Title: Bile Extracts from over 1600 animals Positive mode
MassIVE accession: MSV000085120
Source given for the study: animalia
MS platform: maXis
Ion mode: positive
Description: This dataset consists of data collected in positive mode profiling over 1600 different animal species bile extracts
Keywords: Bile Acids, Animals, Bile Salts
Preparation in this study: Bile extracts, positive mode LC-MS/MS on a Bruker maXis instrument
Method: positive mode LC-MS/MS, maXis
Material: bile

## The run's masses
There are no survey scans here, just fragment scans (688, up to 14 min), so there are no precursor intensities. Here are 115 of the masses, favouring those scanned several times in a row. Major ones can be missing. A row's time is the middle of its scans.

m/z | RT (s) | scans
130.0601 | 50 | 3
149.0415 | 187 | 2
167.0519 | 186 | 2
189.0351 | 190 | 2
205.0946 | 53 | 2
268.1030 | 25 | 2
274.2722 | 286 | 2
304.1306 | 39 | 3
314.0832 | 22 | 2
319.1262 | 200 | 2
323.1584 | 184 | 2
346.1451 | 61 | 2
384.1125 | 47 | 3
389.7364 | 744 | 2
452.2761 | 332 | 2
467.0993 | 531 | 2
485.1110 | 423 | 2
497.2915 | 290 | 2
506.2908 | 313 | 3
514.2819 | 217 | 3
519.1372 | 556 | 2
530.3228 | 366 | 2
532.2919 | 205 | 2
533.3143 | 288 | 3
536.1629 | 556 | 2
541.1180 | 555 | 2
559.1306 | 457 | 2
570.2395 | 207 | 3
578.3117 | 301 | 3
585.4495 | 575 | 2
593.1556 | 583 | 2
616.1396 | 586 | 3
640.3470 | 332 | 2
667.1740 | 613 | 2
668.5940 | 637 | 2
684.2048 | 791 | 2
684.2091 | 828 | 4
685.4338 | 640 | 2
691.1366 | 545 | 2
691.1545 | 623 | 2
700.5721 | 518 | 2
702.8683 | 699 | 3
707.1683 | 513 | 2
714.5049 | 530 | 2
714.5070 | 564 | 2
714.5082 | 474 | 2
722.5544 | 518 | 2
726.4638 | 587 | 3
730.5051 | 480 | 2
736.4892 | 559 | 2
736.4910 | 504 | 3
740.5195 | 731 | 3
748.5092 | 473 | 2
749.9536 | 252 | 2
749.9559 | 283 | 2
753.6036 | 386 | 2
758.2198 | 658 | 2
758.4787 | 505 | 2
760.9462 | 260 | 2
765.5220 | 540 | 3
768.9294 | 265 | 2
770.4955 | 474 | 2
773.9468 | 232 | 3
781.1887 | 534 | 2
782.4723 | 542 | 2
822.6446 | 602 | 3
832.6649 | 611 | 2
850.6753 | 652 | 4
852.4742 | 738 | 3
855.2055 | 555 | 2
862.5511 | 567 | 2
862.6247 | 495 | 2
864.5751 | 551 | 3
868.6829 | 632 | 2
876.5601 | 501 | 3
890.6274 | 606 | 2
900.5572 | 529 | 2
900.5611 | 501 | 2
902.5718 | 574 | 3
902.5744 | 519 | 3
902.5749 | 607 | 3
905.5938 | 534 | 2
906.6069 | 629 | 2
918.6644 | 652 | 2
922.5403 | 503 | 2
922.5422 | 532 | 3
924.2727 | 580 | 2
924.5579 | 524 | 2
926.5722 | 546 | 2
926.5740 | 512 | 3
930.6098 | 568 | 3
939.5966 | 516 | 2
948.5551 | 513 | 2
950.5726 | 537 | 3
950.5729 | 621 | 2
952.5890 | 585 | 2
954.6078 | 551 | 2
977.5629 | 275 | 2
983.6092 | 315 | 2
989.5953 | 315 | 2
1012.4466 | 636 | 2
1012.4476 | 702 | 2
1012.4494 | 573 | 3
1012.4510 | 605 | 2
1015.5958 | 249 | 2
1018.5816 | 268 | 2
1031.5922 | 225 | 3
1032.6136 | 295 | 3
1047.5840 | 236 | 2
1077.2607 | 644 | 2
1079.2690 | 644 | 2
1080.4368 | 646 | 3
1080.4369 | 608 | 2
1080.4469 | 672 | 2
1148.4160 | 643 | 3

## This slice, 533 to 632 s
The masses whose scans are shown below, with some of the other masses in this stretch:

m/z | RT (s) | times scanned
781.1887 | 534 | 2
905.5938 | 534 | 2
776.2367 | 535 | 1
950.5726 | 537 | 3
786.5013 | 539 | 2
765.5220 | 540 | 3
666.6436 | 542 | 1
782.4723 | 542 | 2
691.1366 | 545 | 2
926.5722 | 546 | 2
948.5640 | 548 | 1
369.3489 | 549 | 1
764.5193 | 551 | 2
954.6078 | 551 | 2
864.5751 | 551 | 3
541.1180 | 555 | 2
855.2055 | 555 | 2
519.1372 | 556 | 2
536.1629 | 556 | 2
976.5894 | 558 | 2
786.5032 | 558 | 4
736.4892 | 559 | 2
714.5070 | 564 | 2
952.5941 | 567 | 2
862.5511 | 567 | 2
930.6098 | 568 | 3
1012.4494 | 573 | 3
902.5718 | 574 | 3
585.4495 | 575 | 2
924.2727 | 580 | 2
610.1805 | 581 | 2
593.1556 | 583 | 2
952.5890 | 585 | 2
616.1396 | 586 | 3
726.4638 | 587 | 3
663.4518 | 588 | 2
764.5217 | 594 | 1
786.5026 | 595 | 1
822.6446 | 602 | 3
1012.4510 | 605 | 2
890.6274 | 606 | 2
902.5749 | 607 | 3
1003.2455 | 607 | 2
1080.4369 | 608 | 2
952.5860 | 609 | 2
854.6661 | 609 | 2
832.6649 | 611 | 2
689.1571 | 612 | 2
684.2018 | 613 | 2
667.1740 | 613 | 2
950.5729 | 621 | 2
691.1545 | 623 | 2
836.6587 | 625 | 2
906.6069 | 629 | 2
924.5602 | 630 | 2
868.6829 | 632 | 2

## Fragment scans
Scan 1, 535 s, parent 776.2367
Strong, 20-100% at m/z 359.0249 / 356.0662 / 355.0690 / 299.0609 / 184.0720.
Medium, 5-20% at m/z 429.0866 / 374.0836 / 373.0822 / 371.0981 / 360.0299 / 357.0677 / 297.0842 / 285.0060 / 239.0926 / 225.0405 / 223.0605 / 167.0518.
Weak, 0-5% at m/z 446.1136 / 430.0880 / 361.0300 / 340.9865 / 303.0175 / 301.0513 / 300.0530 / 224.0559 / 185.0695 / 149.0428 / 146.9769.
Likely siloxane background ion.

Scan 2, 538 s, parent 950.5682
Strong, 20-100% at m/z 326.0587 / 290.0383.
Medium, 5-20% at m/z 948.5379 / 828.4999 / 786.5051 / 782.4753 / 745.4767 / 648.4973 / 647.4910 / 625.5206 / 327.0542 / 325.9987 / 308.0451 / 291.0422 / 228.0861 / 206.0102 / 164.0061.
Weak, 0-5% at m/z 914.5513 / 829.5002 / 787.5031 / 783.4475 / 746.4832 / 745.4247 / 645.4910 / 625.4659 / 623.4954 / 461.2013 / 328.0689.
Best ion formula, uncertain: C49H86NNaO13P+. Another ion of the same compound would help confirm this.
Annotated peaks: 164.0061 = C2H8NNaO4P+

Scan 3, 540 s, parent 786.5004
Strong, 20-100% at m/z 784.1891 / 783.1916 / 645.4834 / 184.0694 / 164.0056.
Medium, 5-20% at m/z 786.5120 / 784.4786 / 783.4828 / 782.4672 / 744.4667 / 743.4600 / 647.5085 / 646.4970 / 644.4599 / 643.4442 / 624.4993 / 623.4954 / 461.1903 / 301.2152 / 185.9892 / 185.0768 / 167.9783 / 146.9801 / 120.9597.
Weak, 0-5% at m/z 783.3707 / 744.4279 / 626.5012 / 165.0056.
Best ion formula, uncertain: C43H74NNaO8P+. Likely class: Glycerophospholipids.
Annotated peaks: 146.9801 = C2H5NaO4P+ | 164.0056 = C2H8NNaO4P+ | 185.0768 = C7H14NaO4+ | 185.9892 = C4H6NNaO4P+ | 301.2152 = C20H29O2+ | 743.4600 = C41H69NaO8P+

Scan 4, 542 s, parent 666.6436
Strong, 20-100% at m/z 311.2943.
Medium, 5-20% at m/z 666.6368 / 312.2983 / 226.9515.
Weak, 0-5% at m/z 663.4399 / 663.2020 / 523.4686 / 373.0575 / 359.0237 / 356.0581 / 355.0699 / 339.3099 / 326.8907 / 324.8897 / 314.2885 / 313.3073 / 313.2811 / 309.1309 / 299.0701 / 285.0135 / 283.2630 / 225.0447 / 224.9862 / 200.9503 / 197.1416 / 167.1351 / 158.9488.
Best ion formula, uncertain: C42H84NO4+.
Annotated peaks: 311.2943 = C20H39O2+ | 313.3073 = C20H41O2+ | 666.6368 = C42H84NO4+ precursor

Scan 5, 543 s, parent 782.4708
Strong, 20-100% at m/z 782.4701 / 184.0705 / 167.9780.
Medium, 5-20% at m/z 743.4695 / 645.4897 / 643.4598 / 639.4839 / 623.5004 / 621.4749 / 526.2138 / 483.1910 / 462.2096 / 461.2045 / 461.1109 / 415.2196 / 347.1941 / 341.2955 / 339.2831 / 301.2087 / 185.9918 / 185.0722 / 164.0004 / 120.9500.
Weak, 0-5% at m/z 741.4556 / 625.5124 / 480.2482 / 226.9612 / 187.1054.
Precursor ion composition C45H69NO8P+; no structure assigned.
Annotated peaks: 184.0705 = C5H15NO4P+ | 185.9918 = C6H5NO4P+ | 339.2831 = C21H39O3+ | 461.2045 = C25H34O6P+ | 480.2482 = C25H39NO6P+ | 623.5004 = C41H67O4+ | 782.4701 = C45H69NO8P+ precursor

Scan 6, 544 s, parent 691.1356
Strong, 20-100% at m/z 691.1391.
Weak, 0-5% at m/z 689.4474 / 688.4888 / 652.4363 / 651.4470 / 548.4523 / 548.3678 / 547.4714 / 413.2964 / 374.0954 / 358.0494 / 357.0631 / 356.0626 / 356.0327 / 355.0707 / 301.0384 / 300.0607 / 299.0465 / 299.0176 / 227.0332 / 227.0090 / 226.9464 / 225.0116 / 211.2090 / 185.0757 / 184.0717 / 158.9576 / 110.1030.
Likely inorganic or metal-containing ion. A better scan would help confirm this.

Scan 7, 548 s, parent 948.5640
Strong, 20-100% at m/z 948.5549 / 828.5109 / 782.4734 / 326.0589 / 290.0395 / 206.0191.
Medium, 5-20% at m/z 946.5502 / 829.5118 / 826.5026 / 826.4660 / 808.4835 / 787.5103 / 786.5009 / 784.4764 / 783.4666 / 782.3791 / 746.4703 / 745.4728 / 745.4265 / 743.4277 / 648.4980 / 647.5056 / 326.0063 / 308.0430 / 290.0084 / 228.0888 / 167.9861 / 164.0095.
Neutral losses: C6H10O5 to 786.5009, C8H13NO5 to 745.4728. No formula scored well. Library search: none.

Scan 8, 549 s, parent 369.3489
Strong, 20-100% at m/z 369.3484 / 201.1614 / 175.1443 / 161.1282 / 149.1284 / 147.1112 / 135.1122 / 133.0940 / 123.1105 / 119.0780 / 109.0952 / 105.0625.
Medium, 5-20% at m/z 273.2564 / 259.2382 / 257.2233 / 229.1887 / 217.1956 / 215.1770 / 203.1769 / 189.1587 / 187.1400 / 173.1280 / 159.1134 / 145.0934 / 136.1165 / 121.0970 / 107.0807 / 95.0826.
Best ion formula, uncertain: C27H45+. Some main peaks are unassigned, so the spectrum may be mixed.

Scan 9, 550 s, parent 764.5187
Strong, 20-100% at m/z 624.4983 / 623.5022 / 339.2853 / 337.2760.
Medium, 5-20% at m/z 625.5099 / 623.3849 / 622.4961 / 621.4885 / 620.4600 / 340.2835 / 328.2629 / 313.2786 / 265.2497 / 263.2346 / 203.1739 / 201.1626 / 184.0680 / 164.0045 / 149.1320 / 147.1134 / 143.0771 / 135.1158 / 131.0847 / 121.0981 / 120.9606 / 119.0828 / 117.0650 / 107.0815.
The ion is C43H75NO8P+. Likely class: Glycerophospholipids. A better scan would help confirm this.
Annotated peaks: 119.0828 = C9H11+ | 131.0847 = C10H11+ | 135.1158 = C10H15+ | 149.1320 = C11H17+ | 201.1626 = C15H21+ | 263.2346 = C18H31O+ | 265.2497 = C18H33O+ | 328.2629 = C22H34NO+ | 339.2853 = C21H39O3+ | 340.2835 = C20H38NO3+ | 623.5022 = C41H67O4+

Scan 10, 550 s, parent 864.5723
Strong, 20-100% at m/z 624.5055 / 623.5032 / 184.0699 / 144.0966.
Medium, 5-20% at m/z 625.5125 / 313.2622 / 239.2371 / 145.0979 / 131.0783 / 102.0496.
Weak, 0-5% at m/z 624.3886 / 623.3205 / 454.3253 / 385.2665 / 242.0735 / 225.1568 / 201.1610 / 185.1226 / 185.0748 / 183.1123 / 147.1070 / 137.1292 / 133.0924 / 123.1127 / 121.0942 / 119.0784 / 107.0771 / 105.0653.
Best ion formula, uncertain: C46H84NNaO10P+. Another ion of the same compound would help confirm this.

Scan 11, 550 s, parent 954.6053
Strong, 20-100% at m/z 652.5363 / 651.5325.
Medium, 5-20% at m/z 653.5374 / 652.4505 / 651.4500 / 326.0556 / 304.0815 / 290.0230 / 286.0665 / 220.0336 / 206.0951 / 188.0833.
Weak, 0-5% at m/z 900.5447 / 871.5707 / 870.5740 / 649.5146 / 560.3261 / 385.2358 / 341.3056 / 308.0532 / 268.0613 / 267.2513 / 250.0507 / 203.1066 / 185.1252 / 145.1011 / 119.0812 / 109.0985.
Best ion formula, uncertain: C51H89NO13P+.
Annotated peaks: 109.0985 = C8H13+ | 206.0951 = C15H12N+ | 220.0336 = C7H11NO5P+ | 870.5740 = C47H85NO11P+

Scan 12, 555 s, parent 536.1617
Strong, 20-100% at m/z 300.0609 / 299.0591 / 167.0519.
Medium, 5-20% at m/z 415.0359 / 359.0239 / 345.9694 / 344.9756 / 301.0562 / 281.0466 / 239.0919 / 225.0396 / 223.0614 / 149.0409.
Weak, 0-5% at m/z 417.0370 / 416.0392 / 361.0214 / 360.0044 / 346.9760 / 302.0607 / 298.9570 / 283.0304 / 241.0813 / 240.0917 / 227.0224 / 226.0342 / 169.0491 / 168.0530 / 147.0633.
Likely siloxane background ion.

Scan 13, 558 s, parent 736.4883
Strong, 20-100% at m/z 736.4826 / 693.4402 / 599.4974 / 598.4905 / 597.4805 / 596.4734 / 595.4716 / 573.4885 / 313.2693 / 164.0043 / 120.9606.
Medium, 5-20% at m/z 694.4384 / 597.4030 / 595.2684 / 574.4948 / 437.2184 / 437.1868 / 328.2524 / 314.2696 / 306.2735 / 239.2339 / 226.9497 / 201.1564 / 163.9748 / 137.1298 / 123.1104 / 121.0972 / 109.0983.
The ion is C39H72NNaO8P+. A better scan would help confirm this.

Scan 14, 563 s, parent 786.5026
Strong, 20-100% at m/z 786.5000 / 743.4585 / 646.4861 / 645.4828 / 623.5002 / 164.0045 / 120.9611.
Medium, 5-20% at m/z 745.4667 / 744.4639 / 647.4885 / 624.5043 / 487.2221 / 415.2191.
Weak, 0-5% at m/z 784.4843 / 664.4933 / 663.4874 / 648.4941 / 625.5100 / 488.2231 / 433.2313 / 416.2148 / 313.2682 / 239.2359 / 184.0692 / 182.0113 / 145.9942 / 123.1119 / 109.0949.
C43H74NNaO8P+; most likely C43H74NO8P as [M+Na]+. No structure assigned. Likely class: Glycerophospholipids.
Annotated peaks: 743.4585 = C41H69NaO8P+ | 786.5000 = C43H74NNaO8P+ precursor

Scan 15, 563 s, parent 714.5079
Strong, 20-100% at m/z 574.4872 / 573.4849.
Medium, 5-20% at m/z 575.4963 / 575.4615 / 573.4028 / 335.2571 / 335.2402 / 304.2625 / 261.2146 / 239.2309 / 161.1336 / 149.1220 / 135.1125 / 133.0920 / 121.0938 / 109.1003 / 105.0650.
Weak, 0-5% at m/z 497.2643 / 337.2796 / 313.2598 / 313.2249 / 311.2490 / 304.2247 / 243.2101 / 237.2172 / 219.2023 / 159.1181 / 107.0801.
Lipid: PE 34:3 (C39H72NO8P, [M+H]+).
Annotated peaks: 109.1003 = C8H13+ | 237.2172 = C16H29O+ | 243.2101 = C18H27+ | 304.2625 = C20H34NO+ | 573.4849 = C37H65O4+ | 575.4615 = C36H63O5+ | 575.4963 = C37H67O4+

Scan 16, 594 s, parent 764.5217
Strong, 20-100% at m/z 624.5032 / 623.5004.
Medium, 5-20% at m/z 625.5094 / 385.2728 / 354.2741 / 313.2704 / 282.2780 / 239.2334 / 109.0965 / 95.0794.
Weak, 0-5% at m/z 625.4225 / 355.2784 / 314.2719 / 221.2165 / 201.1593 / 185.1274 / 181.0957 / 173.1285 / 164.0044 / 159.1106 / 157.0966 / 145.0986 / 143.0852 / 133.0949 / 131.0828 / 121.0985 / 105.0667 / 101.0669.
Lipid: PE 38:6 (C43H74NO8P, [M+H]+).
Annotated peaks: 131.0828 = C10H11+ | 145.0986 = C11H13+ | 239.2334 = C16H31O+ | 282.2780 = C18H36NO+ | 313.2704 = C19H37O3+ | 623.5004 = C41H67O4+ | 624.5032 = C37H71NO4P+

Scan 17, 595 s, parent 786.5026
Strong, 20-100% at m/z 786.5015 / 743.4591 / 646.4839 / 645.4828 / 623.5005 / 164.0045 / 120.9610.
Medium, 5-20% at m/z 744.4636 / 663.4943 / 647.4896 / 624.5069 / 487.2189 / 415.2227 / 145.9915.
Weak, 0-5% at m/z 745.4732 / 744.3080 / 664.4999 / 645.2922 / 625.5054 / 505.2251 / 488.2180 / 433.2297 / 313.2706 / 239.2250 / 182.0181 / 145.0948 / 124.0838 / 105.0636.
C43H74NNaO8P+; most likely C43H74NO8P as [M+Na]+. No structure assigned. Likely class: Glycerophospholipids.
Annotated peaks: 487.2189 = C25H37NaO6P+ | 743.4591 = C41H69NaO8P+ | 786.5015 = C43H74NNaO8P+ precursor

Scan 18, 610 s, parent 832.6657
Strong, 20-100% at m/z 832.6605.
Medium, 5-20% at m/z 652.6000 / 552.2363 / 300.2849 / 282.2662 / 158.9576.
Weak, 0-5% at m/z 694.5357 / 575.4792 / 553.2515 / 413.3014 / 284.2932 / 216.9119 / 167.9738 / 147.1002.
A weak lead: HexCer 44:5;O2, C50H89NO8, [M+H]+.
Annotated peaks: 147.1002 = C7H15O3+ | 284.2932 = C18H38NO+ | 300.2849 = C18H38NO2+ | 413.3014 = C27H41O3+ | 575.4792 = C33H67O7+ | 652.6000 = C44H78NO2+ | 832.6605 = C50H90NO8+ precursor

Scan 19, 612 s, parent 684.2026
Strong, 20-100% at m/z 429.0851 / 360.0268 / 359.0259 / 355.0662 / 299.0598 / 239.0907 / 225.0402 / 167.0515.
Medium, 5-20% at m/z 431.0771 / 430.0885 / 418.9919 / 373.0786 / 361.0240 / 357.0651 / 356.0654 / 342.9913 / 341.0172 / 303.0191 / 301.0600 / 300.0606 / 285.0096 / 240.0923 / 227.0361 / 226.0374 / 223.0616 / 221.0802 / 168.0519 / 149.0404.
Likely siloxane background ion.

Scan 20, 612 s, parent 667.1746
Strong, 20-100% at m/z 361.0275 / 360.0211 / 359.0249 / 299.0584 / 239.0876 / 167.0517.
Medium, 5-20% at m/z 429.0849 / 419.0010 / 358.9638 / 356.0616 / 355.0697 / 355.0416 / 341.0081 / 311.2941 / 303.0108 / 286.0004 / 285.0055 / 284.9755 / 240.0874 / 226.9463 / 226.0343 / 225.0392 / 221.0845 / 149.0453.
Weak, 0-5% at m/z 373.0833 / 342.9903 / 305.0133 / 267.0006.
Likely siloxane background ion.

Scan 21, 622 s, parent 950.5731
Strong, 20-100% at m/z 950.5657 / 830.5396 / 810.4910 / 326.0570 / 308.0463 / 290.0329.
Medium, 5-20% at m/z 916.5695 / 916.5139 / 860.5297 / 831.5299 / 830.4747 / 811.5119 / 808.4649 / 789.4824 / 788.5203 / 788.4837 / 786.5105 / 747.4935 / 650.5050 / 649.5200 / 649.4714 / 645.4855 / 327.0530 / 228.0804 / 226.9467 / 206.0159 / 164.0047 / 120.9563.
Neutral losses: C6H10O5 to 788.5203, C8H13NO5 to 747.4935. No formula scored well. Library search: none.

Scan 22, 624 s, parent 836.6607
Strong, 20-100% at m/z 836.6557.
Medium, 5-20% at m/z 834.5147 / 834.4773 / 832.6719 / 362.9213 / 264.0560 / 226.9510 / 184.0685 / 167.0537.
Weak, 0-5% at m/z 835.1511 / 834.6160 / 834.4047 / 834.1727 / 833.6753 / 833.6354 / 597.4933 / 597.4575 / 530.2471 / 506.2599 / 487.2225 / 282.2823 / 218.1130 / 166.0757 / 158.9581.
The ion is C47H91NNaO9+. Another ion of the same compound would help confirm this.

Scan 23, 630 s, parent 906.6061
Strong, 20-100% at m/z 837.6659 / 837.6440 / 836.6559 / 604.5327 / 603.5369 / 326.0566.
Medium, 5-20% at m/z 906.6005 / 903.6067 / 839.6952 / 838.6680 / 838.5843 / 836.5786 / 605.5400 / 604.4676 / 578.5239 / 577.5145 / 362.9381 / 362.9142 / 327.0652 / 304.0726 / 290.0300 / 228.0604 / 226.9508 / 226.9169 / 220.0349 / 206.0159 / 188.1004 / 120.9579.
Best ion formula, uncertain: C47H89NO13P+.

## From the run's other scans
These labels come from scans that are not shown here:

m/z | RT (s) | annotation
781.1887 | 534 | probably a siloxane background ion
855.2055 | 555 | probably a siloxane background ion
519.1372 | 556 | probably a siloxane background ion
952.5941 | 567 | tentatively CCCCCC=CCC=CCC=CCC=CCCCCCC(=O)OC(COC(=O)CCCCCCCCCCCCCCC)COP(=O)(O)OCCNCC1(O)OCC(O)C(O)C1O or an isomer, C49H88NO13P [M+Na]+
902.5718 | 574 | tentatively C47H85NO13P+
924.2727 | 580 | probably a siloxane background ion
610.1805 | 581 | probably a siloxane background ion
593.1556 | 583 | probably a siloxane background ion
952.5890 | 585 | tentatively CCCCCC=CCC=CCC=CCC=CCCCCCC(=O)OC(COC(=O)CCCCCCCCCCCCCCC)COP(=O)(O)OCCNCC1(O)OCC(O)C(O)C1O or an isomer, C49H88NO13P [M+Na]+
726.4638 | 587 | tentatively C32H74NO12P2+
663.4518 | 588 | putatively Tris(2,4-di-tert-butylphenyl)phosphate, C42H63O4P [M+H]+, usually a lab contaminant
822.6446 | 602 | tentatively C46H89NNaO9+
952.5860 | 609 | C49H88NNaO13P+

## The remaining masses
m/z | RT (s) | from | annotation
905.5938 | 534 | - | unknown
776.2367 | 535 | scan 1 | probably a siloxane background ion
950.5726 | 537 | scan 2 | tentatively C49H86NNaO13P+
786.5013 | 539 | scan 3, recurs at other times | tentatively C43H74NNaO8P+ (perhaps background, or a peak's tail)
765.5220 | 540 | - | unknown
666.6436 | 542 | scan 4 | tentatively C42H84NO4+
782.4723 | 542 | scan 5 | C45H69NO8P+
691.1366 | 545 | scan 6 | probably an inorganic or metal-containing ion
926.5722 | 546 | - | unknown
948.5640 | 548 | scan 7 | unknown
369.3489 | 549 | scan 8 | tentatively C27H45+ (the spectrum may be mixed)
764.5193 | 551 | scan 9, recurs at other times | probably C43H75NO8P+ (perhaps background, or a peak's tail)
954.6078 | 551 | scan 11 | tentatively C51H89NO13P+
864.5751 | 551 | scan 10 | tentatively C46H84NNaO10P+
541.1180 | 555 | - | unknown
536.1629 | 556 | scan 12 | probably a siloxane background ion
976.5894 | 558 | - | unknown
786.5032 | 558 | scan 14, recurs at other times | probably C43H74NO8P [M+Na]+ (perhaps background, or a peak's tail)
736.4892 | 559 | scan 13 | probably C39H72NNaO8P+
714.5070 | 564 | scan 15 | PE 34:3, C39H72NO8P [M+H]+
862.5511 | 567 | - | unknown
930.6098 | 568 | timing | probably [M+H]+ of the molecule that gives 952.5941 (C49H88NO13P)
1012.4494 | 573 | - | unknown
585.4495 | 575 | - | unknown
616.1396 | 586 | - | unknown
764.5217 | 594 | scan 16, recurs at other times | PE 38:6, C43H74NO8P [M+H]+ (perhaps background, or a peak's tail)
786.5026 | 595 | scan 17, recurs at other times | probably C43H74NO8P [M+Na]+ (perhaps background, or a peak's tail)
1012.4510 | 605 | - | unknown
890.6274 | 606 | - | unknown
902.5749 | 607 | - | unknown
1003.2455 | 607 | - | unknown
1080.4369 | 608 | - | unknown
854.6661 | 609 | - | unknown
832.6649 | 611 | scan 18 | tentatively HexCer 44:5;O2, C50H89NO8 [M+H]+
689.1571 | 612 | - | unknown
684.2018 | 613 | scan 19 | probably a siloxane background ion
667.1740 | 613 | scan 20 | probably a siloxane background ion
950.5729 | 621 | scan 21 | unknown
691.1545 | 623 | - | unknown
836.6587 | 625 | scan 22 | probably C47H91NNaO9+
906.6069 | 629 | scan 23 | tentatively C47H89NO13P+
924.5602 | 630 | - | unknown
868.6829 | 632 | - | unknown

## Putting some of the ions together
- At 567 s, 2 masses probably come from one molecule, tentatively CCCCCC=CCC=CCC=CCC=CCCCCCC(=O)OC(COC(=O)CCCCCCCCCCCCCCC)COP(=O)(O)OCCNCC1(O)OCC(O)C(O)C1O or an isomer (C49H88NO13P): 952.5941 [M+Na]+ and 930.6098 [M+H]+.